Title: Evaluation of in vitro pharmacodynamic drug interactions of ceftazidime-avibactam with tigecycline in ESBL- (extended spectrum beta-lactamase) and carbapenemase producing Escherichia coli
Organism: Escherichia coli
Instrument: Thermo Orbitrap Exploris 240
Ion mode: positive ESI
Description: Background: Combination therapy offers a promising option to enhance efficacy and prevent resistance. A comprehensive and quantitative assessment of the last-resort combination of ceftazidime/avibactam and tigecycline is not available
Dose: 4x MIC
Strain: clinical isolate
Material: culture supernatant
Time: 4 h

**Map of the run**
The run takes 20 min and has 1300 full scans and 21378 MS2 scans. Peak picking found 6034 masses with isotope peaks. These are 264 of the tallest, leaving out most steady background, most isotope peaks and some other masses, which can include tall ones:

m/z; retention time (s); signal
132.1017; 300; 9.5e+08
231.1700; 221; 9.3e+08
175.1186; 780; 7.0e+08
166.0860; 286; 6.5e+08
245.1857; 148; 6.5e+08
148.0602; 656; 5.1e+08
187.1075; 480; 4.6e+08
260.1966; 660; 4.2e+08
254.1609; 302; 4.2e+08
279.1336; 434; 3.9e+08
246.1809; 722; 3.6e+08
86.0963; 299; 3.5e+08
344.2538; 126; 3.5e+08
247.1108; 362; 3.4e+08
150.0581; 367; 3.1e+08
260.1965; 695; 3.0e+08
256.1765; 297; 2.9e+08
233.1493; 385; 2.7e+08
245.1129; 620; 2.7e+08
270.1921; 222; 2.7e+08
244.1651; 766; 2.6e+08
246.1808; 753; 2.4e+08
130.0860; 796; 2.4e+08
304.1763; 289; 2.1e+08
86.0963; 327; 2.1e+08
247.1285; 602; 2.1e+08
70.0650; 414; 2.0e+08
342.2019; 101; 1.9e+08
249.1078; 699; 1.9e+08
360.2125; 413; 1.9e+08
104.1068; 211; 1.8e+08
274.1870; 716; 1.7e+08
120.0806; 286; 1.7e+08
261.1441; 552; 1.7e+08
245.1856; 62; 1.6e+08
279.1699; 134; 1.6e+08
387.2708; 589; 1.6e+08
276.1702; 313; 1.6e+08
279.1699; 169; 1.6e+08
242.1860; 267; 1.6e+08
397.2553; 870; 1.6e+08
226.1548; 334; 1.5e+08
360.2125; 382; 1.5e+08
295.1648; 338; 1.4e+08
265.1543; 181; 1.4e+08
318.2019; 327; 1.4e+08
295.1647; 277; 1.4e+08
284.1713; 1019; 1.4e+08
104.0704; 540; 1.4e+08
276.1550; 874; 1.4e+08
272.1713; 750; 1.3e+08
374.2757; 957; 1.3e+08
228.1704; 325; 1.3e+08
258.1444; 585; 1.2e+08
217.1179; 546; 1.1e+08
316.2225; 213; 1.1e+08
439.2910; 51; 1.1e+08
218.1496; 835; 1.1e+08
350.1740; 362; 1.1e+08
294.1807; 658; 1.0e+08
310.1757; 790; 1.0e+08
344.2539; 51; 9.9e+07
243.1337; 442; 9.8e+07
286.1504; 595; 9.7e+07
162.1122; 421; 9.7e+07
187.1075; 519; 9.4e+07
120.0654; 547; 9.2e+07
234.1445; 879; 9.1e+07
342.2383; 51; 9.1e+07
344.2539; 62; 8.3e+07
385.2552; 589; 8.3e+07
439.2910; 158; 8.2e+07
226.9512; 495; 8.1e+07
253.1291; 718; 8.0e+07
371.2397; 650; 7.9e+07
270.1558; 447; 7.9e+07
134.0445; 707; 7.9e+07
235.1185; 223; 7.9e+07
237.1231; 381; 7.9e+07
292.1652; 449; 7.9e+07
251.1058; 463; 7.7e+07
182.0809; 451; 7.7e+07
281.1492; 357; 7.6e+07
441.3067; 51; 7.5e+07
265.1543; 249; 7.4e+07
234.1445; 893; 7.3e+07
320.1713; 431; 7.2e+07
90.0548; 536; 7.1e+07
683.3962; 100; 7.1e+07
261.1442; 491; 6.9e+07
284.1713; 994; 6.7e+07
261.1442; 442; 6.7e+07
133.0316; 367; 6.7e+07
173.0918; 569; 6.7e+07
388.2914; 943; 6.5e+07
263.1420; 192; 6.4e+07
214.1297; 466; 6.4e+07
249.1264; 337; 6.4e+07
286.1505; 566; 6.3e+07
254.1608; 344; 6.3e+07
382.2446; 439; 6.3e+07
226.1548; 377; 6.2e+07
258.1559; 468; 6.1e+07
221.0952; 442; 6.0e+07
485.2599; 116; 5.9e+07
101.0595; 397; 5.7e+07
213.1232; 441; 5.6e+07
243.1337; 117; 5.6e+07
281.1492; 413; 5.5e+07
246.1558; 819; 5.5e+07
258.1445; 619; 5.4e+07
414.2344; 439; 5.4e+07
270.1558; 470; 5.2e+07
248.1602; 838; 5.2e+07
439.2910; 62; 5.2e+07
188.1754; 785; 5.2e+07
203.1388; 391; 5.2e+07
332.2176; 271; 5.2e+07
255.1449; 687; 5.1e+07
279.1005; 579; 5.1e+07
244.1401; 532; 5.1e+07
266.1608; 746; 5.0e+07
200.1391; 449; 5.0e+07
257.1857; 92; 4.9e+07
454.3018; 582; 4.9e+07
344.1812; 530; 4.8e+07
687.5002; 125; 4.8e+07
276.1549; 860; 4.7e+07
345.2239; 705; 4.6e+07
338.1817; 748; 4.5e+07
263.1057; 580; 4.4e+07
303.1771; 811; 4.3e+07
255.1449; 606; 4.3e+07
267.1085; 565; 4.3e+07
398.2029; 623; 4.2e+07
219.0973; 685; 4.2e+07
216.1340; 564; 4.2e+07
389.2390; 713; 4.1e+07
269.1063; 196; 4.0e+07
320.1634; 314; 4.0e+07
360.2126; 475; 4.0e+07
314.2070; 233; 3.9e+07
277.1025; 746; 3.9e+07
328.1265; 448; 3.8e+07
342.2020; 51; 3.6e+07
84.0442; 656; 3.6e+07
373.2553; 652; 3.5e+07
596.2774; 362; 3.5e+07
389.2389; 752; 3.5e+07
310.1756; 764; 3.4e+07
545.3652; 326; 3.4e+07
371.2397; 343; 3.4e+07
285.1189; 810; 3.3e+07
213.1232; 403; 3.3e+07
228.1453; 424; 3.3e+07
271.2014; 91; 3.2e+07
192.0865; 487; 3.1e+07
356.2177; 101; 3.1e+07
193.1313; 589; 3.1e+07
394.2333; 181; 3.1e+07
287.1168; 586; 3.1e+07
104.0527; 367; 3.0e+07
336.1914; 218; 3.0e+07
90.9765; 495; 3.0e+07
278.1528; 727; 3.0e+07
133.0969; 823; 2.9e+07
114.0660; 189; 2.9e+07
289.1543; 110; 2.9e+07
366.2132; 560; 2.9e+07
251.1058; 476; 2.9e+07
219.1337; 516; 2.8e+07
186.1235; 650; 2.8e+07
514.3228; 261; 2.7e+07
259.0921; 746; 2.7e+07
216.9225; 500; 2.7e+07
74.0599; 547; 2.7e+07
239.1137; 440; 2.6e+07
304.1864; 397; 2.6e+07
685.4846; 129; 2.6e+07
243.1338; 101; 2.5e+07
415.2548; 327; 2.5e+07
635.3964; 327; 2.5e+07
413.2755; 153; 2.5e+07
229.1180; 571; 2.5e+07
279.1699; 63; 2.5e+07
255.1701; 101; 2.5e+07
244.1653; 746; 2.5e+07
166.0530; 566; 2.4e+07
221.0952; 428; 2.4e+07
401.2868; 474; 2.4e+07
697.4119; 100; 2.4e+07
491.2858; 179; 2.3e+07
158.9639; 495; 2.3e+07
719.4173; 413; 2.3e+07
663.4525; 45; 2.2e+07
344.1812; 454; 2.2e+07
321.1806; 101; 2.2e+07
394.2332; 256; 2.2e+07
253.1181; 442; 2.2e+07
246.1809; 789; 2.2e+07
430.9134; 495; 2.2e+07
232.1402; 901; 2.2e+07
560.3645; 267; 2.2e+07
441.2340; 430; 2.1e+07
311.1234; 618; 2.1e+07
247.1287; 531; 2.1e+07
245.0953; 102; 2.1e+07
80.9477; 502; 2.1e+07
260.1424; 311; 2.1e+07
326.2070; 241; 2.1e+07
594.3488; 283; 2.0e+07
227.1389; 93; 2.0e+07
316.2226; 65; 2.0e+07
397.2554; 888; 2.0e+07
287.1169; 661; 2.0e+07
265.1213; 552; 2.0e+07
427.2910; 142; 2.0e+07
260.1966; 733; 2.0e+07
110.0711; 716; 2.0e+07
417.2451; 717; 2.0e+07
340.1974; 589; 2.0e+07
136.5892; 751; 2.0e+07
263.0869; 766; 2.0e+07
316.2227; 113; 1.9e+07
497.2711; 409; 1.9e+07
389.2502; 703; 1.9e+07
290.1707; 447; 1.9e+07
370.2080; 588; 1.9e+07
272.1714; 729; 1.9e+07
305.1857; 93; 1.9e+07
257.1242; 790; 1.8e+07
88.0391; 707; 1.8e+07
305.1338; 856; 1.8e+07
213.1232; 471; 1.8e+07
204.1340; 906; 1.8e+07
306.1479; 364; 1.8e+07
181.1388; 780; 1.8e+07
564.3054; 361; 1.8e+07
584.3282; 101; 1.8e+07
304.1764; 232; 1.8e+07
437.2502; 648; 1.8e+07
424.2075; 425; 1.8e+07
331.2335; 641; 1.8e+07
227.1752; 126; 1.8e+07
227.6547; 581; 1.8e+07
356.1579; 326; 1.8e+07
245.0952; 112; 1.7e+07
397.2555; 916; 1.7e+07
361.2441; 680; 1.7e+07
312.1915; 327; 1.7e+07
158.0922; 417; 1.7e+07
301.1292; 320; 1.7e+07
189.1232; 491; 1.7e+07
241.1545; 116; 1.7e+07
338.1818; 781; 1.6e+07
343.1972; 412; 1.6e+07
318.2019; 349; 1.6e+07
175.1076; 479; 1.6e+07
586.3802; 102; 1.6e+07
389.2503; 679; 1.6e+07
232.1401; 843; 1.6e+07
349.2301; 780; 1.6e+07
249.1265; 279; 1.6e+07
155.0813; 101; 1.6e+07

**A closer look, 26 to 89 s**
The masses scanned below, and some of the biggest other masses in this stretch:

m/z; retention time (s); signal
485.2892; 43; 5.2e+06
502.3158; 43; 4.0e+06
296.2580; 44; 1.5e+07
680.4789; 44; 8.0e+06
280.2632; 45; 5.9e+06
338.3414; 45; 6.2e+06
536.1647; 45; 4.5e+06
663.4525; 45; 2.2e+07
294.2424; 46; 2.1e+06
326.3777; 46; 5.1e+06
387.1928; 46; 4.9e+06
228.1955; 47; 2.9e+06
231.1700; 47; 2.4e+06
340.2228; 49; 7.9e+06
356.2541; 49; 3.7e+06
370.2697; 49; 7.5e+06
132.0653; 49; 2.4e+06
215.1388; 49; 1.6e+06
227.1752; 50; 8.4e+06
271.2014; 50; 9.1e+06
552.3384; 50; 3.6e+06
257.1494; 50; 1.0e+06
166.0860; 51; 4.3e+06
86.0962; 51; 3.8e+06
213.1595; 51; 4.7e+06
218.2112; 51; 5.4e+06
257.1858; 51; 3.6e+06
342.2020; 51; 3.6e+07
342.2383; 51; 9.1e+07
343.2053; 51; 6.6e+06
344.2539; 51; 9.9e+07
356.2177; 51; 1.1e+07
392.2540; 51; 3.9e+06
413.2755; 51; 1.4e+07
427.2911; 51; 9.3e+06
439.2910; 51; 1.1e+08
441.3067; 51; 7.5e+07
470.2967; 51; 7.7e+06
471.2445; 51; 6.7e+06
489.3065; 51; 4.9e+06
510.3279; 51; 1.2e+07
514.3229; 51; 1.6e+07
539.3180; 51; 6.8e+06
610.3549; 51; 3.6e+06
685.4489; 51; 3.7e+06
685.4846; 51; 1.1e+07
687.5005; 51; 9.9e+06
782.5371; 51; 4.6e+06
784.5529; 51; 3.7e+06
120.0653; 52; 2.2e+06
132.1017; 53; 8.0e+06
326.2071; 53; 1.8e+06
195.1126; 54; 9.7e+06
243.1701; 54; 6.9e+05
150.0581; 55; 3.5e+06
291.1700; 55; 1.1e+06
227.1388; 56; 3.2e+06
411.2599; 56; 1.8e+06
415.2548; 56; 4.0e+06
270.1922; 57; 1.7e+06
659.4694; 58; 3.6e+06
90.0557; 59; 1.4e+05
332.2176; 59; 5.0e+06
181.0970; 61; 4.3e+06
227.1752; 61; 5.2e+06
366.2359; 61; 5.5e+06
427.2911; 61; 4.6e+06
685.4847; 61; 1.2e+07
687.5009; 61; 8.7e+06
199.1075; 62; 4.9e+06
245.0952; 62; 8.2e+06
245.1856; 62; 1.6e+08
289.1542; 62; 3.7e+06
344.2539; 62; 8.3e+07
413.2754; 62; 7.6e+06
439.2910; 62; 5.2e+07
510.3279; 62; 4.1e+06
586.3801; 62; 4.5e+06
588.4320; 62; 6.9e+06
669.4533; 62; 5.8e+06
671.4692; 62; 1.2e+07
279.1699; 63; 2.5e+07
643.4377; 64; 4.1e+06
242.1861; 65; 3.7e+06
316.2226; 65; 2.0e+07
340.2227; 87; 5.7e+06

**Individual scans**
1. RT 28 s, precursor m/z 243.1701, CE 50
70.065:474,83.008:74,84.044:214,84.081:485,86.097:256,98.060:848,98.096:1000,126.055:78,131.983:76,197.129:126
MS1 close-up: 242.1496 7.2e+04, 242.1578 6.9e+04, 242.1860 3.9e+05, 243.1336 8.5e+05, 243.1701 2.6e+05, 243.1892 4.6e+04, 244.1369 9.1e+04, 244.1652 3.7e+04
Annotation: The ion is C12H23N2O3+.
Fragment ions:
70.065: C4H8N+
84.044: C4H6NO+
84.081: C5H10N+
86.097: C5H12N+
98.060: C5H8NO+
98.096: C6H12N+
126.055: C6H8NO2+
197.129: C10H17N2O2+

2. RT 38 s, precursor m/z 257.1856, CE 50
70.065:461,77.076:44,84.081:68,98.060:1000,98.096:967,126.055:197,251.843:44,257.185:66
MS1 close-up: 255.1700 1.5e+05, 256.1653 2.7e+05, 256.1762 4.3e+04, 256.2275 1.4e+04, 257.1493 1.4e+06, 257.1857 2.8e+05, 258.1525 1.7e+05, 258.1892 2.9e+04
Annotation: Best ion formula, uncertain: C13H25N2O3+. The spectrum may be mixed.
Fragment ions:
70.065: C4H8N+
84.081: C5H10N+
98.060: C5H8NO+
98.096: C6H12N+
126.055: C6H8NO2+
257.185: precursor

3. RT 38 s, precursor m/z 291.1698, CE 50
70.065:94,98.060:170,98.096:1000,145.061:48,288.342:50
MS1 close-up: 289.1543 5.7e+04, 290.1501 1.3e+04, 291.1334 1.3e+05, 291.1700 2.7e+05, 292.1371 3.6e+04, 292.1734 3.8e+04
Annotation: [M+H]+ of C16H22N2O3; a weak lead is ethyl piperidinoacetylaminobenzoate, CCOC(=O)c1ccc(NC(=O)CN2CCCCC2)cc1 or something close to it. Class: Benzene and substituted derivatives.
Fragment ions:
70.065: C4H8N+
98.060: C5H8NO+
98.096: C6H12N+
145.061: C5H9N2O3+
Structure candidates for C16H22N2O3 [M+H]+, most likely first:
0.38 ethyl piperidinoacetylaminobenzoate, CCOC(=O)c1ccc(NC(=O)CN2CCCCC2)cc1
0.05 CN1CCCCC1C(=O)NC(Cc1ccccc1)C(=O)O
0.57 not listed

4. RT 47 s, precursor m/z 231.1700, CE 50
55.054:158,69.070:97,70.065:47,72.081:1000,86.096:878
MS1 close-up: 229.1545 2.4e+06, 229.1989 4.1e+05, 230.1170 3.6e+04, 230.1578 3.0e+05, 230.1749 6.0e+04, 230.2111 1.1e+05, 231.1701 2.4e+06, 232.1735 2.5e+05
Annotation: [M+H]+ of C11H22N2O3; a weak lead is ValylIsoleucine, CCC(C)C(NC(=O)C(N)C(C)C)C(=O)O or something close to it. Class: Carboxylic acids and derivatives.
Fragment ions:
55.054: C4H7+
69.070: C5H9+
70.065: C4H8N+
72.081: C4H10N+
86.096: C5H12N+

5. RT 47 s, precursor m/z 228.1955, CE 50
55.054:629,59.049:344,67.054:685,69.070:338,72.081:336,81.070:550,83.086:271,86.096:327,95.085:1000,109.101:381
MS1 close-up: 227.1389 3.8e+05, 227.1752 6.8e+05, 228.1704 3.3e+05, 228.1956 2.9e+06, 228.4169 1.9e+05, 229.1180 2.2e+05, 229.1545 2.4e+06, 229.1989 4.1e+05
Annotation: C13H26NO2+; most likely C13H25NO2 as [M+H]+. No structure assigned.
Fragment ions:
55.054: C4H7+
59.049: C3H7O+
67.054: C5H7+
69.070: C5H9+
72.081: C4H10N+
81.070: C6H9+
83.086: C6H11+
86.096: C5H12N+
95.085: C7H11+
109.101: C8H13+
Structure candidates for C13H25NO2 [M+H]+, most likely first:
0.29 13-aminotridec-8-enoic acid, NCCCCC=CCCCCCCC(=O)O
0.04 2-aminotridec-12-enoic acid, C=CCCCCCCCCCC(N)C(=O)O
0.03 12-oxotridecanamide, CC(=O)CCCCCCCCCCC(N)=O
0.64 not listed

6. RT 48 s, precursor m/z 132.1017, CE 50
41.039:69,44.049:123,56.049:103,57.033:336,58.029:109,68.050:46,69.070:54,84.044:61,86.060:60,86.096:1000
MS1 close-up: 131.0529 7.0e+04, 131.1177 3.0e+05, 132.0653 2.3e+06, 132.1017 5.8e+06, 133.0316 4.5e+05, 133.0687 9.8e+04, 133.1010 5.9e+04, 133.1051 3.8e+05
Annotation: Likely Leucine, CC(C)CC(N)C(=O)O or a close isomer (C6H13NO2, [M+H]+). Class: Carboxylic acids and derivatives.
Fragment ions:
41.039: C3H5+
44.049: C2H6N+
56.049: C3H6N+
57.033: C3H5O+
58.029: C2H4NO+
68.050: C4H6N+
69.070: C5H9+
84.044: C4H6NO+
86.060: C4H8NO+
86.096: C5H12N+

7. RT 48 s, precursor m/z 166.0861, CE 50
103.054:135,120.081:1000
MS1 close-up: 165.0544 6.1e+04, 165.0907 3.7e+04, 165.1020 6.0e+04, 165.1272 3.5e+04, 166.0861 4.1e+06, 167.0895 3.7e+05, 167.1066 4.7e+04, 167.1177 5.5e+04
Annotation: Phenylalanine, C9H11NO2, [M+H]+, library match (level 2). SMILES NC(Cc1ccccc1)C(=O)O. Compound class: Organic acids and derivatives > Carboxylic acids and derivatives.
Fragment ions:
103.054: C8H7+
120.081: C8H10N+

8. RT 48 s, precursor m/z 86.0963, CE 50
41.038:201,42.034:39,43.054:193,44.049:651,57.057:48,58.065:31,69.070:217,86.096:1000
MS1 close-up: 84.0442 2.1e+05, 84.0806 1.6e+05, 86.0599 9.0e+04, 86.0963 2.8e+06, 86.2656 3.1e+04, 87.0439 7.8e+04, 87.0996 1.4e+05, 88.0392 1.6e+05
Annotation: The ion is C5H12N+. Possibly formed in the source.
Fragment ions:
41.038: C3H5+
42.034: C2H4N+
43.054: C3H7+
44.049: C2H6N+
58.065: C3H8N+
69.070: C5H9+
86.096: precursor

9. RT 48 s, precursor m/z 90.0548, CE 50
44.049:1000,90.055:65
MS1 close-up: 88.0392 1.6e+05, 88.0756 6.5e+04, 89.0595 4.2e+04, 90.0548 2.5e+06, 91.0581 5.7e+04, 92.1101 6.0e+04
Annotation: C3H8NO2+; most likely C3H7NO2 as [M+H]+. No structure assigned. A better scan would help confirm this.
Fragment ions:
44.049: C2H6N+
90.055: precursor
Structure candidates for C3H7NO2 [M+H]+, most likely first:
0.31 Alanine, CC(N)C(=O)O
0.03 Sarcosine, CNCC(=O)O
0.03 beta-Alanine, NCCC(=O)O
0.63 not listed

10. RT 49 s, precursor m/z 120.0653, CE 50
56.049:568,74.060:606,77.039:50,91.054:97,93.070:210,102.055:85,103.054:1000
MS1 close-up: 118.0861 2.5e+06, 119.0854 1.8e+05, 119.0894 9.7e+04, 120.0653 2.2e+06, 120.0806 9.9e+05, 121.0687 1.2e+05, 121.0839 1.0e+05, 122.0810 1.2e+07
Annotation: The ion is C4H10NO3+.

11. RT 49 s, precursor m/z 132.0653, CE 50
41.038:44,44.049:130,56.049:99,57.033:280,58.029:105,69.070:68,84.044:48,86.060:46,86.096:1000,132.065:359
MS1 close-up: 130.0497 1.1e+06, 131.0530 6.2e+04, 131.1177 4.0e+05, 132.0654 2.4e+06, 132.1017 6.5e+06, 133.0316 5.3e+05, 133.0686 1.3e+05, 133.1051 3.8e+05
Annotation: The ion is C5H10NO3+. Much of the strong signal is not assigned to this ion. The spectrum may be mixed.

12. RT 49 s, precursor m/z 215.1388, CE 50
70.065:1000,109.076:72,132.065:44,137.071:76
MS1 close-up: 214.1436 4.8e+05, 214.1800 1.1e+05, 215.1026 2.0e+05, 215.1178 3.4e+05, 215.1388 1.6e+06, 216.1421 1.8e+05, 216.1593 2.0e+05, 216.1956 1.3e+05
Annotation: The ion is C10H19N2O3+. Class: Carboxylic acids and derivatives.
Fragment ions:
70.065: C4H8N+
109.076: C6H9N2+
132.065: C5H10NO3+
137.071: C7H9N2O+

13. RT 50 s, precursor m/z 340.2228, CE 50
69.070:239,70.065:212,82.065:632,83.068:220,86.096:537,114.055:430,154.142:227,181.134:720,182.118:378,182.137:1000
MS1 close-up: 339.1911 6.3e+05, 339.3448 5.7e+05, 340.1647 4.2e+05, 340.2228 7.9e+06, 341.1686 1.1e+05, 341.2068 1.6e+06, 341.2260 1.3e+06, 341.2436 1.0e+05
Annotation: Best ion formula, uncertain: C17H30N3O4+. Class: Carboxylic acids and derivatives. A better scan would help confirm this.
Fragment ions:
69.070: C5H9+
70.065: C4H8N+
82.065: C5H8N+
86.096: C5H12N+
114.055: C5H8NO2+
181.134: C10H17N2O+
182.118: C10H16NO2+

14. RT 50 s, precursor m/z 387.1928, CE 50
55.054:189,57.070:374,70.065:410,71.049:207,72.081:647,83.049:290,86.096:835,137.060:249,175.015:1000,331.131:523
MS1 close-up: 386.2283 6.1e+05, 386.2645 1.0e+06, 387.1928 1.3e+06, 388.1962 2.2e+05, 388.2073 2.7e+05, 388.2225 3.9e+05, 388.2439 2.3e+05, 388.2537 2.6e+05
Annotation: Precursor loses C4H8 to 331.131. Small ions: 137.060 C8H9O2+, 86.096 C5H12N+, 83.049 C5H7O+, 72.081 C4H10N+, 71.049 C4H7O+, 70.065 C4H8N+, 57.070 C4H9+, 55.054 C4H7+.

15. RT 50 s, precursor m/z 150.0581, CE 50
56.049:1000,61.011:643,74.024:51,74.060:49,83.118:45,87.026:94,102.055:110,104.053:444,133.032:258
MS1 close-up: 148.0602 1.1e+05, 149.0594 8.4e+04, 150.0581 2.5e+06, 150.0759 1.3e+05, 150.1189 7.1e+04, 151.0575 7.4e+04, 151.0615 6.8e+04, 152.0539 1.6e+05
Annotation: [M+H]+, C5H11NO2S, CSCCC(N)C(=O)O, Methionine [level 2]. (Carboxylic acids and derivatives).
Fragment ions:
56.049: C3H6N+
61.011: C2H5S+
74.024: C2H4NO2+
74.060: C3H8NO+
87.026: C4H7S+
102.055: C4H8NO2+
104.053: C4H10NS+
133.032: C5H9O2S+

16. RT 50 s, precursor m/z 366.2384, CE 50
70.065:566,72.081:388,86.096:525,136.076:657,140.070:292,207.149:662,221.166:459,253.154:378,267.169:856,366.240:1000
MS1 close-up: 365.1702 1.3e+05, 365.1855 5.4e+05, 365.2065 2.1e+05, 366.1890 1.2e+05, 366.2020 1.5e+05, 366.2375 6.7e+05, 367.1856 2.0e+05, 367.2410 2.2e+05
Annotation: Best ion formula, uncertain: C19H32N3O4+. Another ion of the same compound would help confirm this.
Fragment ions:
70.065: C4H8N+
72.081: C4H10N+
86.096: C5H12N+
136.076: C8H10NO+
140.070: C7H10NO2+
207.149: C12H19N2O+
253.154: C13H21N2O3+
366.240: precursor

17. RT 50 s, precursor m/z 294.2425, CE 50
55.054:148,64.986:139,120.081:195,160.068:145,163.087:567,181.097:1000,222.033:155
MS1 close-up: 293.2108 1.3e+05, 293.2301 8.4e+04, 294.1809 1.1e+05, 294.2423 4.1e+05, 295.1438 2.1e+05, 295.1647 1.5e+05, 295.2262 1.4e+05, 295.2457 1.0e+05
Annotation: The ion is C18H32NO2+. A better scan would help confirm this. Much of the strong signal is not assigned to this ion.

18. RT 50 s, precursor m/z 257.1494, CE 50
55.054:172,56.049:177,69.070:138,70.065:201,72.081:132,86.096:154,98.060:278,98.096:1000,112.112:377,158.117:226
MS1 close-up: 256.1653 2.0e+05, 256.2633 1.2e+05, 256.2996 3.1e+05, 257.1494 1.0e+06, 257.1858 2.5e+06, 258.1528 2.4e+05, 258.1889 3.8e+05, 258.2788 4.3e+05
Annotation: The ion is C12H21N2O4+.
Fragment ions:
55.054: C4H7+
56.049: C3H6N+
69.070: C5H9+
70.065: C4H8N+
72.081: C4H10N+
86.096: C5H12N+
98.060: C5H8NO+
98.096: C6H12N+
112.112: C7H14N+
158.117: C8H16NO2+

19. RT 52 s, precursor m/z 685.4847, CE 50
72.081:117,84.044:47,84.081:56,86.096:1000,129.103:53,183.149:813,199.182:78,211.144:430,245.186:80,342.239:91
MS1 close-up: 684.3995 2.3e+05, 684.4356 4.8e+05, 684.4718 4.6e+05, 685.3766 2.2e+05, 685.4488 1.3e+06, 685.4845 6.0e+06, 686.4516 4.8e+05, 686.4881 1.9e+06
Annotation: Small ions: 129.103 C6H13N2O+, 86.096 C5H12N+, 84.081 C5H10N+, 72.081 C4H10N+. Ranked ion formulas (unconfirmed): C33H69N2O12+, score 0.28; C34H65N6O8+, score 0.27.

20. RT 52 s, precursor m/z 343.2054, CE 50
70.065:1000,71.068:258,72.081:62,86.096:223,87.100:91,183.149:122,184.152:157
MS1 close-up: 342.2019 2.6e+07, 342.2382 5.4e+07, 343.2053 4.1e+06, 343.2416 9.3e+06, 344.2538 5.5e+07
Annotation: C16H28N3O5+; most likely C16H27N3O5 as [M+H]+. No structure assigned. What was isolated is the M+1 isotope of that ion. The spectrum may be mixed.

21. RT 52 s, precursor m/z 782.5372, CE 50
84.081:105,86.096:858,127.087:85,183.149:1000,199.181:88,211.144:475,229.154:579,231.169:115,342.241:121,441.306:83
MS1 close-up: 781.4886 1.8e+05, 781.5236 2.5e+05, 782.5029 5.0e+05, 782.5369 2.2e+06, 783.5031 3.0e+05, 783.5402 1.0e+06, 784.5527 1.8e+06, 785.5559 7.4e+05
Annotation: Small ions: 127.087 C6H11N2O+, 86.096 C5H12N+, 84.081 C5H10N+.

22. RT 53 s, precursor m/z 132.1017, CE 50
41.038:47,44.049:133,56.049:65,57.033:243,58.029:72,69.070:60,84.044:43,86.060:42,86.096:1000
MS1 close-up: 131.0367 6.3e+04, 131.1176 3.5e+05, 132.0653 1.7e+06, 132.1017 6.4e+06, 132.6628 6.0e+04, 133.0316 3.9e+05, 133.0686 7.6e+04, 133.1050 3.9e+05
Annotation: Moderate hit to Leucine, CC(C)CC(N)C(=O)O; C6H13NO2 as [M+H]+. The formula is firmer than the structure. Could also be Norleucine (CCCCC(N)C(=O)O). Belongs to Organic acids and derivatives / Carboxylic acids and derivatives.
Fragment ions:
41.038: C3H5+
44.049: C2H6N+
69.070: C5H9+
86.096: C5H12N+

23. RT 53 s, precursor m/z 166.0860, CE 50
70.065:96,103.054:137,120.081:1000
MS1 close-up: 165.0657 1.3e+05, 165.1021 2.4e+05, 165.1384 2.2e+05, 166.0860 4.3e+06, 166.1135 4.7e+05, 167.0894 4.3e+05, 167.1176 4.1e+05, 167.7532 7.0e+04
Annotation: [M+H]+ of Phenylalanine (C9H11NO2); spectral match. NC(Cc1ccccc1)C(=O)O. Belongs to Carboxylic acids and derivatives.
Fragment ions:
103.054: C8H7+
120.081: C8H10N+

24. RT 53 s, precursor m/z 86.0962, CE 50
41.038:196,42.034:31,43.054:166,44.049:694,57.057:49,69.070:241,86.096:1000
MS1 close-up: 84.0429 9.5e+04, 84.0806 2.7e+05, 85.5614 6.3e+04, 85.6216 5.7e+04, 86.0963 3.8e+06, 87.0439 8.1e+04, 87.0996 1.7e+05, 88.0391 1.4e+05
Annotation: The ion is C5H12N+. Possibly formed in the source.
Fragment ions:
41.038: C3H5+
42.034: C2H4N+
43.054: C3H7+
44.049: C2H6N+
69.070: C5H9+
86.096: precursor

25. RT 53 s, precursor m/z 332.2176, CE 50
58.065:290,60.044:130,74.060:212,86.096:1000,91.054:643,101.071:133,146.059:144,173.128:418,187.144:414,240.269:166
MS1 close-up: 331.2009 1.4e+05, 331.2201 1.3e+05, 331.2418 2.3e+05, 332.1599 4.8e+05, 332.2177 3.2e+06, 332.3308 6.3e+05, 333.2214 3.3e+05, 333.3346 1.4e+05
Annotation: C15H30N3O5+; most likely C15H29N3O5 as [M+H]+. No structure assigned.
Fragment ions:
58.065: C3H8N+
60.044: C2H6NO+
74.060: C3H8NO+
86.096: C5H12N+
91.054: C7H7+
101.071: C4H9N2O+
146.059: C9H8NO+
173.128: C8H17N2O2+
187.144: C9H19N2O2+
Structure candidates for C15H29N3O5 [M+H]+, most likely first:
0.50 Ile-Thr-Val, CCC(C)C(N)C(=O)NC(C(=O)NC(C(=O)O)C(C)C)C(C)O
0.08 Leu-Thr-Val, CC(C)CC(N)C(=O)NC(C(=O)NC(C(=O)O)C(C)C)C(C)O
0.42 not listed

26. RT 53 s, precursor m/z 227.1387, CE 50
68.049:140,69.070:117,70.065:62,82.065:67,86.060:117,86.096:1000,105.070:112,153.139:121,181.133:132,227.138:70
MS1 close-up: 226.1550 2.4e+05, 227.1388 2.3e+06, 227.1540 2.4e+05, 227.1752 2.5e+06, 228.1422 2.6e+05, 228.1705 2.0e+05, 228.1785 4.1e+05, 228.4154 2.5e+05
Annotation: C11H19N2O3+; most likely C11H18N2O3 as [M+H]+. No structure assigned. Class: Carboxylic acids and derivatives. The spectrum may be mixed.
Fragment ions:
68.049: C4H6N+
69.070: C5H9+
70.065: C4H8N+
82.065: C5H8N+
86.060: C4H8NO+
86.096: C5H12N+
105.070: C8H9+
153.139: C9H17N2+
181.133: C10H17N2O+
227.138: precursor
Structure candidates for C11H18N2O3 [M+H]+, most likely first:
0.06 CC(C)CC1NC(=O)C2C(O)CCN2C1=O
0.06 CCC(C)C1NC(=O)C2C(O)CCN2C1=O
0.05 CC(C)CC1N=C(O)C2CCC(O)N2C1=O
0.04 Staphyloamide A, CCC(C)C1NC(=O)C2(O)CCCN2C1=O
0.79 not listed

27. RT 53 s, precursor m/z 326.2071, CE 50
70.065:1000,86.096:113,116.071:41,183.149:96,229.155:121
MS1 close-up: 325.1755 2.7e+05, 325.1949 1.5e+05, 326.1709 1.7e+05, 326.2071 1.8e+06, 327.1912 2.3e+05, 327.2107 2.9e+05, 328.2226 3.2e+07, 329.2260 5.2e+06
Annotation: The ion is C16H28N3O4+.
Fragment ions:
70.065: C4H8N+
86.096: C5H12N+
116.071: C5H10NO2+
183.149: C10H19N2O+
229.155: C11H21N2O3+

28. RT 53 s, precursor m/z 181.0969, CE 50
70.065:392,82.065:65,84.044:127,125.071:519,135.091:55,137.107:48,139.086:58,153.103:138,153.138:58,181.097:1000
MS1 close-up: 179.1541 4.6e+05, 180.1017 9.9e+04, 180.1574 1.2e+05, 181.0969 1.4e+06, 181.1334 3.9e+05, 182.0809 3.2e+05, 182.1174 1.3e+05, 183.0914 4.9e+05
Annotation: The ion is C9H13N2O2+. Possibly formed in the source.
Fragment ions:
70.065: C4H8N+
82.065: C5H8N+
84.044: C4H6NO+
125.071: C6H9N2O+
135.091: C8H11N2+
137.107: C8H13N2+
139.086: C7H11N2O+
153.103: C8H13N2O+
181.097: precursor

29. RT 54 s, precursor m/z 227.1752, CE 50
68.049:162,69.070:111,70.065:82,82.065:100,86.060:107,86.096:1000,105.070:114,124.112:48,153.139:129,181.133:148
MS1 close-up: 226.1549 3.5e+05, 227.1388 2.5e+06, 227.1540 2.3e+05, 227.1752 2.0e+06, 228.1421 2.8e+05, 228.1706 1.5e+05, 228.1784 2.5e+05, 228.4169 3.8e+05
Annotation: The ion is C12H23N2O2+. Class: Carboxylic acids and derivatives.
Fragment ions:
68.049: C4H6N+
69.070: C5H9+
70.065: C4H8N+
82.065: C5H8N+
86.060: C4H8NO+
86.096: C5H12N+
105.070: C8H9+
124.112: C8H14N+
153.139: C9H17N2+
181.133: C10H17N2O+

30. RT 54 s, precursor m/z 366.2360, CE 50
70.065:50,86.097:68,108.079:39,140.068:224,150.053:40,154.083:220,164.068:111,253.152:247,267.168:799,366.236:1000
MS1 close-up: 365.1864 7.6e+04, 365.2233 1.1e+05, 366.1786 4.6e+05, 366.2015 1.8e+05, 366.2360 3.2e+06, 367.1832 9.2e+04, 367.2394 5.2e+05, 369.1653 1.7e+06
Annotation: C17H33N3NaO4+; most likely C17H33N3O4 as [M+Na]+. No structure assigned.
Fragment ions:
70.065: C4H8N+
86.097: C5H12N+
108.079: C5H11NNa+
140.068: C5H11NNaO2+
150.053: C6H9NNaO2+
154.083: C6H13NNaO2+
164.068: C7H11NNaO2+
253.152: C11H22N2NaO3+
267.168: C12H24N2NaO3+
366.236: precursor

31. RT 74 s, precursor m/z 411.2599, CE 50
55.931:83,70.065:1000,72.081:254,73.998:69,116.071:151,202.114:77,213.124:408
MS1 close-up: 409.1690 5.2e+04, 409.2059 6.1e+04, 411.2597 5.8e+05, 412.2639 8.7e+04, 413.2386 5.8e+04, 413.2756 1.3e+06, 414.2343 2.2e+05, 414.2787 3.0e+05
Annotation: [M+H]+ of C20H34N4O5; a weak lead is CC(C)C(N)C(=O)NC(C(=O)N1CCCC1C(=O)N1CCCC1C(=O)O)C(C)C or something close to it. Class: Polypeptides.
Fragment ions:
70.065: C4H8N+
72.081: C4H10N+
116.071: C5H10NO2+
213.124: C10H17N2O3+
Structure candidates for C20H34N4O5 [M+H]+, most likely first:
0.48 CC(C)C(N)C(=O)NC(C(=O)N1CCCC1C(=O)N1CCCC1C(=O)O)C(C)C
0.52 not listed

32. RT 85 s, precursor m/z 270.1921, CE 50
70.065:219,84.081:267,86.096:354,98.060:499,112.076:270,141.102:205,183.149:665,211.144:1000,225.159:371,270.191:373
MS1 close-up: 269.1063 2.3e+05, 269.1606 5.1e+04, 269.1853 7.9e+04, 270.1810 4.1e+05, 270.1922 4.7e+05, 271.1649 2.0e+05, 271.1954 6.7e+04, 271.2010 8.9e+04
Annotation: C12H24N5O2+; most likely C12H23N5O2 as [M+H]+. No structure assigned. Class: Carboxylic acids and derivatives.
Fragment ions:
70.065: C4H8N+
84.081: C5H10N+
86.096: C5H12N+
98.060: C5H8NO+
112.076: C6H10NO+
141.102: C7H13N2O+
183.149: C10H19N2O+
211.144: C11H19N2O2+
270.191: precursor
Structure candidates for C12H23N5O2 [M+H]+, most likely first:
0.44 cyclo(L-Leu-Arg), CC(C)CC1NC(=O)C(CCCNC(=N)N)NC1=O
0.07 CCC(C)C1NC(=O)C(CCCNC(=N)N)NC1=O (in silico)
0.49 not listed

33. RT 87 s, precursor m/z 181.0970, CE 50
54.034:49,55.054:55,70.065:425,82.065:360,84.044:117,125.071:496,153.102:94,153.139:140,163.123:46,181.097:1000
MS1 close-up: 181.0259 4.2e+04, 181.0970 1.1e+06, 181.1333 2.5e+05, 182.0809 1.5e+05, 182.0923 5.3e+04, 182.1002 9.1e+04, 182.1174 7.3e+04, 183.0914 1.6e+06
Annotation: The ion is C9H13N2O2+.
Fragment ions:
54.034: C3H4N+
55.054: C4H7+
70.065: C4H8N+
82.065: C5H8N+
84.044: C4H6NO+
125.071: C6H9N2O+
153.102: C8H13N2O+
181.097: precursor

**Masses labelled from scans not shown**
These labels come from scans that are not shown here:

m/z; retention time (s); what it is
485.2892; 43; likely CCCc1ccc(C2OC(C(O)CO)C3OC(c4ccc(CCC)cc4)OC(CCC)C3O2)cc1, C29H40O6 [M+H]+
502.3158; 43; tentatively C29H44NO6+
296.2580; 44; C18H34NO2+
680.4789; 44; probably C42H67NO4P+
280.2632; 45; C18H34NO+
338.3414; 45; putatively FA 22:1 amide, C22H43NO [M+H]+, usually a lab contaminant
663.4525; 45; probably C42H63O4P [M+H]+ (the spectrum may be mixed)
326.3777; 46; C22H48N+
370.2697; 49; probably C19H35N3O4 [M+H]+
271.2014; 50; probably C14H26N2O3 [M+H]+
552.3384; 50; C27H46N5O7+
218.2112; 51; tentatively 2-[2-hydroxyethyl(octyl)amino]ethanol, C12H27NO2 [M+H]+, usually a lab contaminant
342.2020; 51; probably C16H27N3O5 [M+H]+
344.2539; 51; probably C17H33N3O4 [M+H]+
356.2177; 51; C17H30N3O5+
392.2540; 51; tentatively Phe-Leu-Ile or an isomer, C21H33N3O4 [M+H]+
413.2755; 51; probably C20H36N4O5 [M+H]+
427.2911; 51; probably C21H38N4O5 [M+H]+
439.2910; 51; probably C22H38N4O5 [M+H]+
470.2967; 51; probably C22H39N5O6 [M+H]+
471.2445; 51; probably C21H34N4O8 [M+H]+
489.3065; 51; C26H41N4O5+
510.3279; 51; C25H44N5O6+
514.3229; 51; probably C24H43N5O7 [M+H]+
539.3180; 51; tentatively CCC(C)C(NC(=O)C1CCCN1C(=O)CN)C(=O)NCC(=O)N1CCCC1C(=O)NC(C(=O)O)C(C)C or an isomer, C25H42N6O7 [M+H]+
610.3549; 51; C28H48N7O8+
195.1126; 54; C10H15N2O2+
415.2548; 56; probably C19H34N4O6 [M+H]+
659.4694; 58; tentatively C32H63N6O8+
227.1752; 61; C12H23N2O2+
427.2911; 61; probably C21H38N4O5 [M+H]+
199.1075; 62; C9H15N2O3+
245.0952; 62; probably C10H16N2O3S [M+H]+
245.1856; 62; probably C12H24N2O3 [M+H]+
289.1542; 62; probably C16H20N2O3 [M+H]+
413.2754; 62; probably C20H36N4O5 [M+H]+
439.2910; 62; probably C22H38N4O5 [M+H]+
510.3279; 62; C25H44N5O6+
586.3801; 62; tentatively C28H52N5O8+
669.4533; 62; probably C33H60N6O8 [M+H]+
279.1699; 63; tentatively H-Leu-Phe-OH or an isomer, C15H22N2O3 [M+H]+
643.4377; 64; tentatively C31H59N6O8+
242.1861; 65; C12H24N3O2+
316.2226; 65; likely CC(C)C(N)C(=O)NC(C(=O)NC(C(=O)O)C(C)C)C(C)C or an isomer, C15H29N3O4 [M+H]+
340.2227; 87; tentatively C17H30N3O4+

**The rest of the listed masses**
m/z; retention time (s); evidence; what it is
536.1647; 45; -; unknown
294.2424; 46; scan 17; probably C18H32NO2+ (the spectrum may be mixed)
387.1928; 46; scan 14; unknown
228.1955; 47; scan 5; probably C13H25NO2 [M+H]+
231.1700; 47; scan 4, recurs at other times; tentatively ValylIsoleucine or an isomer, C11H22N2O3 [M+H]+ (perhaps background, or a peak's tail)
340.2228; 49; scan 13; tentatively C17H30N3O4+
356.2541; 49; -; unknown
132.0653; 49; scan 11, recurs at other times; probably C5H10NO3+ (the spectrum may be mixed) (perhaps background, or a peak's tail)
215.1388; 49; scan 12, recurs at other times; C10H19N2O3+ (perhaps background, or a peak's tail)
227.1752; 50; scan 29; C12H23N2O2+
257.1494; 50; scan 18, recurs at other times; C12H21N2O4+ (perhaps background, or a peak's tail)
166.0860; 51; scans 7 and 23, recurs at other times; putatively Phenylalanine, C9H11NO2 [M+H]+ (perhaps background, or a peak's tail)
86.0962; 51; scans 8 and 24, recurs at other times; C5H12N+ (perhaps background, or a peak's tail)
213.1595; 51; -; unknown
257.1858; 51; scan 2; tentatively C13H25N2O3+ (the spectrum may be mixed)
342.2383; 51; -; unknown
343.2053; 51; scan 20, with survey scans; probably an isotope peak of 342.2020
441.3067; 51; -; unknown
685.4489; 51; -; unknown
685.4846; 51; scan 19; unknown
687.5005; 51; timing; probably [2M+H]+ of the molecule that gives 344.2539 (C17H33N3O4)
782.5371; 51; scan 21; unknown
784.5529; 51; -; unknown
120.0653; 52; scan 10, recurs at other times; probably C4H10NO3+ (perhaps background, or a peak's tail)
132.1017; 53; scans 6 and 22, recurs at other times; likely Leucine or an isomer, C6H13NO2 [M+H]+ (perhaps background, or a peak's tail)
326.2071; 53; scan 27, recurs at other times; C16H28N3O4+ (perhaps background, or a peak's tail)
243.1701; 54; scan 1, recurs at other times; C12H23N2O3+ (perhaps background, or a peak's tail)
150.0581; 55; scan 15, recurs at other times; putatively Methionine, C5H11NO2S [M+H]+ (perhaps background, or a peak's tail)
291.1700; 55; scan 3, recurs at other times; tentatively ethyl piperidinoacetylaminobenzoate or an isomer, C16H22N2O3 [M+H]+ (perhaps background, or a peak's tail)
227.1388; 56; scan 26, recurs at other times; probably C11H18N2O3 [M+H]+ (the spectrum may be mixed) (perhaps background, or a peak's tail)
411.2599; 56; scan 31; tentatively CC(C)C(N)C(=O)NC(C(=O)N1CCCC1C(=O)N1CCCC1C(=O)O)C(C)C or an isomer, C20H34N4O5 [M+H]+
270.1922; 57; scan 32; probably C12H23N5O2 [M+H]+
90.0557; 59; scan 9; probably C3H7NO2 [M+H]+
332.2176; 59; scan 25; probably C15H29N3O5 [M+H]+
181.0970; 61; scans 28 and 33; C9H13N2O2+
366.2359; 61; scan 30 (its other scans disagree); probably C17H33N3O4 [M+Na]+
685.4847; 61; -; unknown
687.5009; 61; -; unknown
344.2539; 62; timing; probably [M+H]+ of the molecule that gives 366.2359 (C17H33N3O4)
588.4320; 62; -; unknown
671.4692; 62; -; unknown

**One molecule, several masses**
- At 51 s, 2 masses probably come from one molecule, C17H33N3O4: 344.2539 [M+H]+ and 687.5005 [2M+H]+.
- At 61 s, 2 masses probably come from one molecule, C17H33N3O4: 366.2359 [M+Na]+ and 344.2539 [M+H]+.